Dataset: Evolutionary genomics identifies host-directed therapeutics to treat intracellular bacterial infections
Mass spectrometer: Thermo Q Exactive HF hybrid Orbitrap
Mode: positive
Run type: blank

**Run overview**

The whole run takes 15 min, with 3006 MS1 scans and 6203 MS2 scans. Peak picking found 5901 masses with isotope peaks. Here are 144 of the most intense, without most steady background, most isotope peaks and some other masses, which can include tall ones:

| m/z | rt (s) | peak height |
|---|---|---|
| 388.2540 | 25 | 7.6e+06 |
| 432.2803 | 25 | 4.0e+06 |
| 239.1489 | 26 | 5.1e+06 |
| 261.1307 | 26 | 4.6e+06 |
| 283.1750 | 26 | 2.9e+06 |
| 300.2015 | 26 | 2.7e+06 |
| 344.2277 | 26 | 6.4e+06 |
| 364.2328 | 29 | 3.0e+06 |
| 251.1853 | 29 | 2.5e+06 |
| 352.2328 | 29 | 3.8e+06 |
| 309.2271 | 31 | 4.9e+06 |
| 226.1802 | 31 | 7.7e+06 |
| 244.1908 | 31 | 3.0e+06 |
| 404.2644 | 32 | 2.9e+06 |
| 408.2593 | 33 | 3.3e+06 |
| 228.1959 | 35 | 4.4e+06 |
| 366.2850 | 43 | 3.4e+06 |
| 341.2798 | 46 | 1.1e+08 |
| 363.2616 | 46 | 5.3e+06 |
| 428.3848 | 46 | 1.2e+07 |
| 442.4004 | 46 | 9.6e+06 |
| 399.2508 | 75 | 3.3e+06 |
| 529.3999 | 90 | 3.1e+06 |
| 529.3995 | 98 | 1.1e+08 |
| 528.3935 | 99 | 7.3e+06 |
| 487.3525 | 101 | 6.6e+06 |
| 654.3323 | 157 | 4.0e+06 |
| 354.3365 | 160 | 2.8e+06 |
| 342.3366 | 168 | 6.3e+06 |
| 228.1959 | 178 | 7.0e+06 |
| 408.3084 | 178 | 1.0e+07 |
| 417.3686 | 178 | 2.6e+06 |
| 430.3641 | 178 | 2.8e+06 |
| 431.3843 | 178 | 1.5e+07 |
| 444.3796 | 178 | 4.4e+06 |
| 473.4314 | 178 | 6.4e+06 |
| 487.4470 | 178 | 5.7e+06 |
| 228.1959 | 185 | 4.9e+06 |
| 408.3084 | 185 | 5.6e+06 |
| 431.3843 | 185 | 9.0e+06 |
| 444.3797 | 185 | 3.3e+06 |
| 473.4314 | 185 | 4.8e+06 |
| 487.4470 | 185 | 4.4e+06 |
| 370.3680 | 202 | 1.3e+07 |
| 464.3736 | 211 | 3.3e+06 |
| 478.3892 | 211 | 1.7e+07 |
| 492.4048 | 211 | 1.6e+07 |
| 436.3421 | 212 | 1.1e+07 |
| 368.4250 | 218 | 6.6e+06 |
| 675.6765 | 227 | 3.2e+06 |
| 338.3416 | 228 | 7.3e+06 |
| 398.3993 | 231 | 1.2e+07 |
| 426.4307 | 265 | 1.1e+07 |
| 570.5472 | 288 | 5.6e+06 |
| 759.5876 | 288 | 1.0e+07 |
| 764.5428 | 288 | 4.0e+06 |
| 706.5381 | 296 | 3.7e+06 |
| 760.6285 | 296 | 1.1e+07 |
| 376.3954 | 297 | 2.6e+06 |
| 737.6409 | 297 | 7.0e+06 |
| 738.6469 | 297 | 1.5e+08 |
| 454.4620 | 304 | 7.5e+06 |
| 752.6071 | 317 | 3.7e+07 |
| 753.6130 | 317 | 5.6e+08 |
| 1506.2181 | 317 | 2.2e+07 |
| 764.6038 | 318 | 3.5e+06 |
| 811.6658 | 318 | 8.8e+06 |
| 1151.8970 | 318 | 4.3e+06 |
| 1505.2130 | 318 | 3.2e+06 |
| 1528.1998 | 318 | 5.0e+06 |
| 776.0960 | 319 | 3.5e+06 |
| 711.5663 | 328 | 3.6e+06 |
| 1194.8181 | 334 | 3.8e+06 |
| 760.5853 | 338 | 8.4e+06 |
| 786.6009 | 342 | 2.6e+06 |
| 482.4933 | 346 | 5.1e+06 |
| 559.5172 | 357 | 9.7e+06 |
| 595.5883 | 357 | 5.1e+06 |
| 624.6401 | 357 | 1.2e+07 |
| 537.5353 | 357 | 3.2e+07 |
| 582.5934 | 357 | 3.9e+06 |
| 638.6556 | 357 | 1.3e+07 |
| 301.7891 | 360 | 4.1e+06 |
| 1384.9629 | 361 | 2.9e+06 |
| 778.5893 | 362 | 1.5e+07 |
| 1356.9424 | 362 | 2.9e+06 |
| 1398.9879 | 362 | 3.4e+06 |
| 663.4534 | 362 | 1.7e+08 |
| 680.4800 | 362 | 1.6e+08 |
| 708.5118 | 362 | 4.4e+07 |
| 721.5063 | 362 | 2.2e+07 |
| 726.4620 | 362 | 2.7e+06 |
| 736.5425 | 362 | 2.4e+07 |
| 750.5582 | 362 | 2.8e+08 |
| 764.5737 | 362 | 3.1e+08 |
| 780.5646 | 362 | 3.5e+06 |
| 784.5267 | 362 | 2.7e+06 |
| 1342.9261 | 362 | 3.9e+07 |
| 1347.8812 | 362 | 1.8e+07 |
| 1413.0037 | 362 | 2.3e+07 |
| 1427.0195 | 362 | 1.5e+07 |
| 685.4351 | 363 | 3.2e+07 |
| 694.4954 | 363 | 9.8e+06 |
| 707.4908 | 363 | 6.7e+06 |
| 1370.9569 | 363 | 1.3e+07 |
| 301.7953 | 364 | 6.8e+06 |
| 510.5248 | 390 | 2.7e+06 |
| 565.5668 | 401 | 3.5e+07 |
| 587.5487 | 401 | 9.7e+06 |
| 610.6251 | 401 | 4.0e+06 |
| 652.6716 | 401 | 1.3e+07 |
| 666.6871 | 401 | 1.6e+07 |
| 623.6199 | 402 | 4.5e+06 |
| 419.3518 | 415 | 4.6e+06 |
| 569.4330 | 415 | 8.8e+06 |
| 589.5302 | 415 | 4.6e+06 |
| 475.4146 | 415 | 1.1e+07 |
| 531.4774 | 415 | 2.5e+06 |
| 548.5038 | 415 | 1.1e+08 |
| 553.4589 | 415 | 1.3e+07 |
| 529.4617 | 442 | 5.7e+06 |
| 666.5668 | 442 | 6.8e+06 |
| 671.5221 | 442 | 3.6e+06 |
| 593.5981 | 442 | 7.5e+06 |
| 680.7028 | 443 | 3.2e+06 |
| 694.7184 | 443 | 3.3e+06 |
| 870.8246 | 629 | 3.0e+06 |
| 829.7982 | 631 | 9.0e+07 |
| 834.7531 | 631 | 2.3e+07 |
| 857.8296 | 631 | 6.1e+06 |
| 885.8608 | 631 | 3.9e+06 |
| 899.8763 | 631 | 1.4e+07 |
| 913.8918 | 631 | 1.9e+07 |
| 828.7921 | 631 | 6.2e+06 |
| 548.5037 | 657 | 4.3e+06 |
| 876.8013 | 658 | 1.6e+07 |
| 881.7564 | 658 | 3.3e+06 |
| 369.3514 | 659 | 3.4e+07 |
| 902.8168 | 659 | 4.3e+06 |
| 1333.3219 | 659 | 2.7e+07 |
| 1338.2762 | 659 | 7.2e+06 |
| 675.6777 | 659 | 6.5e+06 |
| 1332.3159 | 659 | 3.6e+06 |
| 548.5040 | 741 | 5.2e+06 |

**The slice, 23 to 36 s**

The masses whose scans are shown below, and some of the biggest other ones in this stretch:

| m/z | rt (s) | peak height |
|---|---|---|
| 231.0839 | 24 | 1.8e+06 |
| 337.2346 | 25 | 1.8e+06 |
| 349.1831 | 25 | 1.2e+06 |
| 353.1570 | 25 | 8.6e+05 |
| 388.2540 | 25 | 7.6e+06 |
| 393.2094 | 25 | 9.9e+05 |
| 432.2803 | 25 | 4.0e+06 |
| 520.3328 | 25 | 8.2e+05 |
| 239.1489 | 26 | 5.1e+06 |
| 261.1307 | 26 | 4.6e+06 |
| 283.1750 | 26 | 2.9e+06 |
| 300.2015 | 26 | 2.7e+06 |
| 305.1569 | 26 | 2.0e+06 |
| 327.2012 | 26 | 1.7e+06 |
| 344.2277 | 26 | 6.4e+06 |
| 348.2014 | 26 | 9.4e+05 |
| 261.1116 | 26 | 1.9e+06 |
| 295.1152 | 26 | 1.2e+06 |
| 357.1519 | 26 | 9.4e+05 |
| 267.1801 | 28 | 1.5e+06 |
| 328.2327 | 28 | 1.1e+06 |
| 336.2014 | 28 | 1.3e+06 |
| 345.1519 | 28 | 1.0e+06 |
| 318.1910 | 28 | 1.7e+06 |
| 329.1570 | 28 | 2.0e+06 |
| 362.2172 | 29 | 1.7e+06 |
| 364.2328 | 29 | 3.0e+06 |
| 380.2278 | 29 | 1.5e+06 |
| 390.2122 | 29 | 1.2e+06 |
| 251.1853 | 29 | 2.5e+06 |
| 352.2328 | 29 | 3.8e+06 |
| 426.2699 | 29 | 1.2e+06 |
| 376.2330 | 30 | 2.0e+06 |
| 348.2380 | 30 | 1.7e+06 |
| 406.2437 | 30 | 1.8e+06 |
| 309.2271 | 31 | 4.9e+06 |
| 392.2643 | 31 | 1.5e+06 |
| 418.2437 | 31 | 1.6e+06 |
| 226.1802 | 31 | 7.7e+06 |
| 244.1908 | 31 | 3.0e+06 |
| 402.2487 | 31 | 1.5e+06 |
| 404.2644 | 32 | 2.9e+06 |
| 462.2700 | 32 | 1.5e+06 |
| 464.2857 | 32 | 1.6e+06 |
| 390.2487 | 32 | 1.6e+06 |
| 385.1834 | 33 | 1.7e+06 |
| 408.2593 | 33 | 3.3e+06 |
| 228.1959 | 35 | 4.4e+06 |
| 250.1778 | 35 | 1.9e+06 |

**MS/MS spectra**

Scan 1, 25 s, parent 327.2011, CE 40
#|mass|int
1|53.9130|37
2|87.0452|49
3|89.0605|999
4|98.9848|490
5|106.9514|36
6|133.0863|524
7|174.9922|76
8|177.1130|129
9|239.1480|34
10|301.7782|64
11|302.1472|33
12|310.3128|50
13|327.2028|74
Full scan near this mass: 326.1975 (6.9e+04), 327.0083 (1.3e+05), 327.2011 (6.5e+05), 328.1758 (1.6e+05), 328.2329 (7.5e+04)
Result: heptaethylene glycol, OCCOCCOCCOCCOCCOCCOCCO; C14H30O8, [M+H]+. No standard was run. (p = 0.95). Likely class: Organooxygen compounds.
Fragment ions: 87.0452 C4H7O2+; 89.0605 C4H9O2+ (piece *CCOCCO); 133.0863 C6H13O3+ (piece *CCOCCOCCO); 177.1130 C8H17O4+ (piece *CCOCCOCCOCCO); 327.2028 C14H31O8+ (precursor)
Possible structures for C14H30O8 [M+H]+ (probability): heptaethylene glycol, OCCOCCOCCOCCOCCOCCOCCO, p=95%; none of these, p=5%

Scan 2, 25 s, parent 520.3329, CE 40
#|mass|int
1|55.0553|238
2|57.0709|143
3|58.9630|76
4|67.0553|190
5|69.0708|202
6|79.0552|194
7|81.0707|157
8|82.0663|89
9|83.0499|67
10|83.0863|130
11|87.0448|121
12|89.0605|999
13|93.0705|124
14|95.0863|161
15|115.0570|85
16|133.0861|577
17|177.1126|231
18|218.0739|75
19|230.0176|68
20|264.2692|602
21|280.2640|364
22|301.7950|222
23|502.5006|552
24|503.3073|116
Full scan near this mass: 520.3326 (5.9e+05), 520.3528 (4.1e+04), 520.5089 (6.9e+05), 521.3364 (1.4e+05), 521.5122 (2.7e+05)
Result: [M+NH4]+ of C22H46O12; best candidate, uncertain: undecaethylene glycol, OCCOCCOCCOCCOCCOCCOCCOCCOCCOCCOCCO. (p = 0.52) Likely class: Organooxygen compounds. The spectrum may be mixed.
Fragment ions: 55.0553 C4H7+; 57.0709 C4H9+; 67.0553 C5H7+; 69.0708 C5H9+; 79.0552 C6H7+; 81.0707 C6H9+; 83.0499 C5H7O+; 83.0863 C6H11+; 87.0448 C4H7O2+; 89.0605 C4H9O2+; 93.0705 C7H9+; 95.0863 C7H11+; 133.0861 C6H13O3+; 177.1126 C8H17O4+
Possible structures for C22H46O12 [M+NH4]+ (probability): undecaethylene glycol, OCCOCCOCCOCCOCCOCCOCCOCCOCCOCCOCCO, p=52%; none of these, p=48%

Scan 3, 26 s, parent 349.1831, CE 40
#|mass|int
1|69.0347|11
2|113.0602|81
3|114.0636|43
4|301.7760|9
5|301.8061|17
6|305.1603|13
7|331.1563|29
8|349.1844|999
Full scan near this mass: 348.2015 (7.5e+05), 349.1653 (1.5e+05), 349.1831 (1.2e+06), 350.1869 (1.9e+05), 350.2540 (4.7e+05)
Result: Elutes with scan 1, and together they fit one molecule, C14H30O8, as [M+H]+ there and [M+Na]+ here. The ion is then C14H30NaO8+.

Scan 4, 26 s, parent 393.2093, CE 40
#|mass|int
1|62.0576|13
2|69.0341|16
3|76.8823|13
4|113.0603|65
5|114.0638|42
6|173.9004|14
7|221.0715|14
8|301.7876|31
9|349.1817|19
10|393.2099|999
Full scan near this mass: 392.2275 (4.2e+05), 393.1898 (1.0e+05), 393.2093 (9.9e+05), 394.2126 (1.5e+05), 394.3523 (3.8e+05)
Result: Ion formula C16H34NaO9+; adduct and structure open. Another ion of the same compound would help confirm this.

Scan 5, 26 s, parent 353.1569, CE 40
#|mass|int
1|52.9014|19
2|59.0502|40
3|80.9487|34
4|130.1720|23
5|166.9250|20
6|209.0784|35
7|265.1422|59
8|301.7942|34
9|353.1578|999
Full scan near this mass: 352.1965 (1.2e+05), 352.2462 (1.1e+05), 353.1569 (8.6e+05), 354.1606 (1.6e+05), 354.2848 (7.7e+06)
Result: Ion formula probably C16H26NaO7+. A better scan would help confirm this.

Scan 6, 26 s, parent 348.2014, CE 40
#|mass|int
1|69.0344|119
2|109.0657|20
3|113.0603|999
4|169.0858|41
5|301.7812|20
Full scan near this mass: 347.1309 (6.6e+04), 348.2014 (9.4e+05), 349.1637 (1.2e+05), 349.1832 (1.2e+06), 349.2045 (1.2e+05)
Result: [M+NH4]+ of C16H26O7; a weak lead is Tetraethylene glycol dimethacrylate, C=C(C)C(=O)OCCOCCOCCOCCOC(=O)C(=C)C or something close to it. (p = 0.51). Likely class: Carboxylic acids and derivatives.
Fragment ions: 69.0344 C4H5O+; 113.0603 C6H9O2+
Possible structures for C16H26O7 [M+NH4]+ (probability): Tetraethylene glycol dimethacrylate, C=C(C)C(=O)OCCOCCOCCOCCOC(=O)C(=C)C, p=33%; C=C(C)C(=O)OCCOCC(OCC)OCCOC(=O)C(=C)C, p=4%; none of these, p=63%

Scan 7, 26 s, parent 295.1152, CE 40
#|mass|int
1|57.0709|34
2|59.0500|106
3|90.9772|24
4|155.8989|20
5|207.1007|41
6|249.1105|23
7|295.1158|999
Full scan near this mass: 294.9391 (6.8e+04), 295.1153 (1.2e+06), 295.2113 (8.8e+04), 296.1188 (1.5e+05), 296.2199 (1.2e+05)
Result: C13H20NaO6+; most likely C13H20O6 as [M+Na]+. No structure assigned. Another ion of the same compound would help confirm this. (p = 0.84).
Fragment ions: 57.0709 C4H9+; 59.0500 C3H7O+; 207.1007 C10H16NaO3+ (C3H4O3 lost); 249.1105 C12H18NaO4+ (CH2O2 lost); 295.1158 C13H20NaO6+ (precursor)

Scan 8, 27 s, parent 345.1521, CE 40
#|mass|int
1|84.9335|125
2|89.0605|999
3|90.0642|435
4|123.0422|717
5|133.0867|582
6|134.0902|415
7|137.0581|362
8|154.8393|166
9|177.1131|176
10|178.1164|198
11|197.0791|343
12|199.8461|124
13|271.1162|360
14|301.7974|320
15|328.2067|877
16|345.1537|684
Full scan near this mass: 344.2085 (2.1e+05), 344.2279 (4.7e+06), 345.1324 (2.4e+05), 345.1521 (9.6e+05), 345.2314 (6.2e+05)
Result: Ion formula probably C14H26NaO8+. The call may need more than this one scan. (p = 0.68).
Fragment ions: 89.0605 C4H9O2+; 123.0422 C5H8NaO2+; 133.0867 C6H13O3+; 137.0581 C6H10NaO2+; 177.1131 C8H17O4+; 197.0791 C8H14NaO4+; 271.1162 C11H20NaO6+ (C3H6O2 lost); 345.1537 C14H26NaO8+ (precursor)
Possible structures for C14H26O8 [M+Na]+ (probability): C=COCCOCCOCCOCCOCCOCC(=O)O, p=5%; O=CCCOCCOCCOCCOCCOCCC(=O)O, p=5%; none of these, p=90%

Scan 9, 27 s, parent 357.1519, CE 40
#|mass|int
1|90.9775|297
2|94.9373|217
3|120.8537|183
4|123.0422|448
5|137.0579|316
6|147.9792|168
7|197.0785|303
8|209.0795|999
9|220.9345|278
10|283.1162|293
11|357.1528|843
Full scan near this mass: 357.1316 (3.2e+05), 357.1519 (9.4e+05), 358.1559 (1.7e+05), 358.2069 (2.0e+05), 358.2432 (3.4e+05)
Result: Candidate ion formulas, none certain: C15H26NaO8+ 0.25.

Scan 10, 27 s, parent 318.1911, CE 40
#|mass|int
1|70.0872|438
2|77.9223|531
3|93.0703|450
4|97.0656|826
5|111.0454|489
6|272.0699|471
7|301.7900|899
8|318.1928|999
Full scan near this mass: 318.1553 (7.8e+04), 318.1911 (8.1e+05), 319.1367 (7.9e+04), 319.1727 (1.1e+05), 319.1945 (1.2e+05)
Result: Ion formula C15H28NO6+; adduct and structure open. Another ion of the same compound would help confirm this.

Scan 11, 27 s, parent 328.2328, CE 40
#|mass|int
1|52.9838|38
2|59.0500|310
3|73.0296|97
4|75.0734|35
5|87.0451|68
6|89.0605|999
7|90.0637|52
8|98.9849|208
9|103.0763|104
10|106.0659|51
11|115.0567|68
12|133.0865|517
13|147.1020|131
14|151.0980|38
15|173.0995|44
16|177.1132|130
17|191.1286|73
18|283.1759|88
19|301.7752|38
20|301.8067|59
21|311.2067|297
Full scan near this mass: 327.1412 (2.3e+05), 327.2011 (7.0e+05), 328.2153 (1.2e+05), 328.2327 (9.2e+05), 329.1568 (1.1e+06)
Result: [M+NH4]+ of C14H30O7; best candidate, uncertain: COCCOCCOCCOCCOCCOCCOC. (p = 0.58). Likely class: Organooxygen compounds.
Fragment ions: 59.0500 C3H7O+; 73.0296 C3H5O2+; 87.0451 C4H7O2+; 89.0605 C4H9O2+; 103.0763 C5H11O2+; 133.0865 C6H13O3+; 147.1020 C7H15O3+; 177.1132 C8H17O4+
Possible structures for C14H30O7 [M+NH4]+ (probability): COCCOCCOCCOCCOCCOCCOC, p=58%; none of these, p=42%

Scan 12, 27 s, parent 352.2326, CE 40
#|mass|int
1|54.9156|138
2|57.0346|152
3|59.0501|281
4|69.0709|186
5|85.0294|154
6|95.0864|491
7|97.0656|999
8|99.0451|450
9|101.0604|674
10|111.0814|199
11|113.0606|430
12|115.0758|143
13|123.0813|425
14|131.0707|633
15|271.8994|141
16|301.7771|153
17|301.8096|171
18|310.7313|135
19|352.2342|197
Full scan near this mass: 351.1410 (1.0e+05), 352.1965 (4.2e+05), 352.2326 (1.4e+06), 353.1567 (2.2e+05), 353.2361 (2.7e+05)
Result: C16H34NO7+; most likely C16H30O7 as [M+NH4]+. No structure assigned. (p = 0.84).
Fragment ions: 57.0346 C3H5O+; 59.0501 C3H7O+; 69.0709 C5H9+; 85.0294 C4H5O2+; 95.0864 C7H11+; 97.0656 C6H9O+; 99.0451 C5H7O2+; 101.0604 C5H9O2+; 111.0814 C7H11O+; 113.0606 C6H9O2+; 115.0758 C6H11O2+; 123.0813 C8H11O+; 131.0707 C6H11O3+; 352.2342 C16H34NO7+ (precursor)

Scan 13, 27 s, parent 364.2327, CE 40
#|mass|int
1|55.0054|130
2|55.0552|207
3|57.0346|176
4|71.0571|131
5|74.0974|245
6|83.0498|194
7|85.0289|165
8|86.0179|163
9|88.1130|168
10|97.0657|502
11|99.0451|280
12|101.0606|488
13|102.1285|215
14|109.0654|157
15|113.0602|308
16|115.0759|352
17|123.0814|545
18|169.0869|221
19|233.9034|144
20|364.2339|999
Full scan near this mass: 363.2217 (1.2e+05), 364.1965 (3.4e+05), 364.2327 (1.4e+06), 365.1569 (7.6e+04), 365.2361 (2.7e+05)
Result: Ion formula probably C17H34NO7+. Another ion of the same compound would help confirm this. (p = 0.73).
Fragment ions: 55.0552 C4H7+; 57.0346 C3H5O+; 74.0974 C4H12N+; 83.0498 C5H7O+; 85.0289 C4H5O2+; 88.1130 C5H14N+; 97.0657 C6H9O+; 99.0451 C5H7O2+; 101.0606 C5H9O2+; 102.1285 C6H16N+; 109.0654 C7H9O+; 113.0602 C6H9O2+; 115.0759 C6H11O2+; 123.0814 C8H11O+; 169.0869 C9H13O3+; 364.2339 C17H34NO7+ (precursor)

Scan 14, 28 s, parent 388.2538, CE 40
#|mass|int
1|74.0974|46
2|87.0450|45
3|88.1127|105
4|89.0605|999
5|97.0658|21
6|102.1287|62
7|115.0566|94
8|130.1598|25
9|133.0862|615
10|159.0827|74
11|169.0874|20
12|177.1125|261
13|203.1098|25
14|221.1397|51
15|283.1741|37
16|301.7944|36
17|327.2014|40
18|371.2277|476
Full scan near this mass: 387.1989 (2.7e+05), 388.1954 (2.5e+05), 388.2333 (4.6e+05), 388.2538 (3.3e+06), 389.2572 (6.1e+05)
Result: Likely Octaethylene glycol, OCCOCCOCCOCCOCCOCCOCCOCCO (C16H34O9, [M+NH4]+). (p = 0.89). Likely class: Organooxygen compounds.
Fragment ions: 87.0450 C4H7O2+; 89.0605 C4H9O2+ (piece *CCOCCO); 133.0862 C6H13O3+ (piece *CCOCCOCCO); 177.1125 C8H17O4+ (piece *CCOCCOCCOCCO)
Possible structures for C16H34O9 [M+NH4]+ (probability): Octaethylene glycol, OCCOCCOCCOCCOCCOCCOCCOCCO, p=89%; none of these, p=11%

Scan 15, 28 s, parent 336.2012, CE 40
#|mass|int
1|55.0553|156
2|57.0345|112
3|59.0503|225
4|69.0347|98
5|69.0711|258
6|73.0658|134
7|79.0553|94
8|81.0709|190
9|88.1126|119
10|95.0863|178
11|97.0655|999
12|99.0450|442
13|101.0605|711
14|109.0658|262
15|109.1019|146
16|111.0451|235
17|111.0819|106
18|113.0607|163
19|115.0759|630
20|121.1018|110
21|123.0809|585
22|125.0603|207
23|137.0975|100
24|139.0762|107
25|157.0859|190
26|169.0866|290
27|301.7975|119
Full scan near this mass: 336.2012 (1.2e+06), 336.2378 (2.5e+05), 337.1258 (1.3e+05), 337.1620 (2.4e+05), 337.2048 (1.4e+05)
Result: C15H30NO7+; most likely C15H26O7 as [M+NH4]+. No structure assigned. (p = 0.88).
Fragment ions: 55.0553 C4H7+; 57.0345 C3H5O+; 59.0503 C3H7O+; 69.0347 C4H5O+; 69.0711 C5H9+; 73.0658 C4H9O+; 79.0553 C6H7+; 81.0709 C6H9+; 95.0863 C7H11+; 97.0655 C6H9O+; 99.0450 C5H7O2+; 101.0605 C5H9O2+; 109.0658 C7H9O+; 109.1019 C8H13+; 111.0451 C6H7O2+; 111.0819 C7H11O+; 113.0607 C6H9O2+; 115.0759 C6H11O2+; 121.1018 C9H13+; 123.0809 C8H11O+; 125.0603 C7H9O2+; 137.0975 C9H13O+; 139.0762 C8H11O2+; 169.0866 C9H13O3+

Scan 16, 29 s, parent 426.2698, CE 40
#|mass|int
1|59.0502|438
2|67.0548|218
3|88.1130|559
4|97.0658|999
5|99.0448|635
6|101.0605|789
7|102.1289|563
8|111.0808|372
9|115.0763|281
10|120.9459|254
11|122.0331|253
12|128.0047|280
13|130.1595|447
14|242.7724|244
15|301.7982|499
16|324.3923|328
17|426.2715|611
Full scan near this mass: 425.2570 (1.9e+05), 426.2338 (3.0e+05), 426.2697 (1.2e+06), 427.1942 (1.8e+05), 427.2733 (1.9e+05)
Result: Ion formula probably C19H40NO9+. Another ion of the same compound would help confirm this. (p = 0.77).
Fragment ions: 59.0502 C3H7O+; 67.0548 C5H7+; 88.1130 C5H14N+; 97.0658 C6H9O+; 99.0448 C5H7O2+; 101.0605 C5H9O2+; 102.1289 C6H16N+; 111.0808 C7H11O+; 115.0763 C6H11O2+; 130.1595 C8H20N+; 426.2715 C19H40NO9+ (precursor)

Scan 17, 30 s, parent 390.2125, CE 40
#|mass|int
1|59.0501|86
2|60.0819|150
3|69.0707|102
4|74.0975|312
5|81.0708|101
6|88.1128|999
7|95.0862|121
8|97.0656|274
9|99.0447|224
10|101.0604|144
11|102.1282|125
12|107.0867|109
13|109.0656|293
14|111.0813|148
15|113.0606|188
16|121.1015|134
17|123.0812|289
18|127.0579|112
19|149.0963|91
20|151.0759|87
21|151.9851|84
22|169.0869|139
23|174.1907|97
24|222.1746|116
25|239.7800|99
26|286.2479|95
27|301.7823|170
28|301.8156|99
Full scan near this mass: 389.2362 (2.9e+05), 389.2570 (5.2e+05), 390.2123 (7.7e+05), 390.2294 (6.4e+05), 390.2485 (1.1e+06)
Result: Ion formula probably C18H32NO8+. (p = 0.51) The spectrum may be mixed.
Fragment ions: 59.0501 C3H7O+; 60.0819 C3H10N+; 69.0707 C5H9+; 74.0975 C4H12N+; 81.0708 C6H9+; 88.1128 C5H14N+; 95.0862 C7H11+; 97.0656 C6H9O+; 99.0447 C5H7O2+; 101.0604 C5H9O2+; 102.1282 C6H16N+; 107.0867 C8H11+; 109.0656 C7H9O+; 111.0813 C7H11O+; 113.0606 C6H9O2+; 121.1015 C9H13+; 123.0812 C8H11O+; 149.0963 C10H13O+; 151.0759 C9H11O2+; 169.0869 C9H13O3+

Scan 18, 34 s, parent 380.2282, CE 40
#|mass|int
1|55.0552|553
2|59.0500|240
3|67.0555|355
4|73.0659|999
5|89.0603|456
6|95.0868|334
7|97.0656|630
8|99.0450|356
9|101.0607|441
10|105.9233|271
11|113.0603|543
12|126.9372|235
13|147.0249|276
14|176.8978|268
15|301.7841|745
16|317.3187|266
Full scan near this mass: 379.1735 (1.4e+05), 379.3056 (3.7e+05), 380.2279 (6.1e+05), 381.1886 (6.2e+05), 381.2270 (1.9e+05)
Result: Ion formula probably C17H34NO8+. Another ion of the same compound would help confirm this. (p = 0.88).
Fragment ions: 55.0552 C4H7+; 59.0500 C3H7O+; 67.0555 C5H7+; 73.0659 C4H9O+; 89.0603 C4H9O2+; 95.0868 C7H11+; 97.0656 C6H9O+; 99.0450 C5H7O2+; 101.0607 C5H9O2+; 113.0603 C6H9O2+

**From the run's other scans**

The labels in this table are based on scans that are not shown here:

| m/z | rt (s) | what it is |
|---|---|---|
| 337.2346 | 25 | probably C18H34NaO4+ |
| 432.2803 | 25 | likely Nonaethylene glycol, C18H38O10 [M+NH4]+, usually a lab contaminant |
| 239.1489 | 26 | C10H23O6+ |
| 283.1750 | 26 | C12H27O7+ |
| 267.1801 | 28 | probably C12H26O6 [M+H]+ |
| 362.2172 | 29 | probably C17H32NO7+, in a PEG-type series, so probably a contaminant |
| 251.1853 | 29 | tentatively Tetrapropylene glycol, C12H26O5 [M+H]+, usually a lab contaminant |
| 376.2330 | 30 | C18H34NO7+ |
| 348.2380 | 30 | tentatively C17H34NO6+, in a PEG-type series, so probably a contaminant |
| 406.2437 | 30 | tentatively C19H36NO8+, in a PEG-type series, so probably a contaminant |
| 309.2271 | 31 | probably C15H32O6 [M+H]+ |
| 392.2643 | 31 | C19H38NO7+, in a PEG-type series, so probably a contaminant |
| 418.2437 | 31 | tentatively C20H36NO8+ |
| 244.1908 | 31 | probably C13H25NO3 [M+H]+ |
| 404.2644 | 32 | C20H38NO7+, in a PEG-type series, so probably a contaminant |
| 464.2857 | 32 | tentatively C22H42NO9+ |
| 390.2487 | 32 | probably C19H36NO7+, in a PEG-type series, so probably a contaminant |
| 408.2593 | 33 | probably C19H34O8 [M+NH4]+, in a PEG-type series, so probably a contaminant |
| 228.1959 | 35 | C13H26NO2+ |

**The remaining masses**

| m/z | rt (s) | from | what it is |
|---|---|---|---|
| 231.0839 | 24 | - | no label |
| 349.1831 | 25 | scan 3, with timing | probably [M+Na]+ of the molecule that gives 327.2012 (heptaethylene glycol), usually a lab contaminant |
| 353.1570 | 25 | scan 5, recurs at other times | tentatively C16H26NaO7+ (perhaps background, or a peak's tail) |
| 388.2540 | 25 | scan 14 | likely Octaethylene glycol, C16H34O9 [M+NH4]+, usually a lab contaminant |
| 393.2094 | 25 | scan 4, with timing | probably [M+Na]+ of the molecule that gives 388.2540 (likely Octaethylene glycol), usually a lab contaminant |
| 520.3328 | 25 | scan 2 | tentatively undecaethylene glycol, C22H46O12 [M+NH4]+ (the spectrum may be mixed), usually a lab contaminant |
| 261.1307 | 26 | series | likely a PEG-type polymer or detergent, in a series 44.026 Da apart in neutral mass |
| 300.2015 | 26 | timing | probably [M+NH4]+ of the molecule that gives 283.1750 (C12H26O7) |
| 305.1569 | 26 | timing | probably [M+Na]+ of the molecule that gives 283.1750 (C12H26O7) |
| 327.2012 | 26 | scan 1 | heptaethylene glycol, C14H30O8 [M+H]+, usually a lab contaminant |
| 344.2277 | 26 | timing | probably [M+NH4]+ of the molecule that gives 327.2012 (heptaethylene glycol), usually a lab contaminant |
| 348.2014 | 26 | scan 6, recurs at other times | tentatively Tetraethylene glycol dimethacrylate or an isomer, C16H26O7 [M+NH4]+, usually a lab contaminant (perhaps background, or a peak's tail) |
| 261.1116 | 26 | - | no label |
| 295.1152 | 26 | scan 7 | probably C13H20O6 [M+Na]+, in a PEG-type series, so probably a contaminant |
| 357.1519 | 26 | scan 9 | no label |
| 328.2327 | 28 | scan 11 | tentatively COCCOCCOCCOCCOCCOCCOC, C14H30O7 [M+NH4]+, usually a lab contaminant |
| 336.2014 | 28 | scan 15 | probably C15H26O7 [M+NH4]+, in a PEG-type series, so probably a contaminant |
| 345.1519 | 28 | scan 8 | tentatively C14H26NaO8+ |
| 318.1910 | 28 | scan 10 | probably C15H28NO6+, in a PEG-type series, so probably a contaminant |
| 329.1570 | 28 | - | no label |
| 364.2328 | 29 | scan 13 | tentatively C17H34NO7+, in a PEG-type series, so probably a contaminant |
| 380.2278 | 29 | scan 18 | tentatively C17H34NO8+, in a PEG-type series, so probably a contaminant |
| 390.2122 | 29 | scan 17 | tentatively C18H32NO8+ (the spectrum may be mixed), in a PEG-type series, so probably a contaminant |
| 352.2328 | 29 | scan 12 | probably C16H30O7 [M+NH4]+ |
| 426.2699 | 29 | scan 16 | tentatively C19H40NO9+ |
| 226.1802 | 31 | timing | probably [M+H-H2O]+ of the molecule that gives 244.1908 (C13H25NO3) |
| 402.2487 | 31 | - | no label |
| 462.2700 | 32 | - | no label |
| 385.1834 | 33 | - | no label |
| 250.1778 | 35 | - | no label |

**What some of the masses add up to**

- At 25 s, 2 masses probably come from one molecule, likely Octaethylene glycol (C16H34O9), usually a lab contaminant: 388.2540 [M+NH4]+ and 393.2094 [M+Na]+.
- At 26 s, 3 masses probably come from one molecule, heptaethylene glycol (C14H30O8), usually a lab contaminant: 327.2012 [M+H]+, 349.1831 [M+Na]+ and 344.2277 [M+NH4]+.
- At 26 s, 3 masses probably come from one molecule, C12H26O7: 283.1750 [M+H]+, 305.1569 [M+Na]+ and 300.2015 [M+NH4]+.
- At 31 s, 2 masses probably come from one molecule, C13H25NO3: 244.1908 [M+H]+ and 226.1802 [M+H-H2O]+.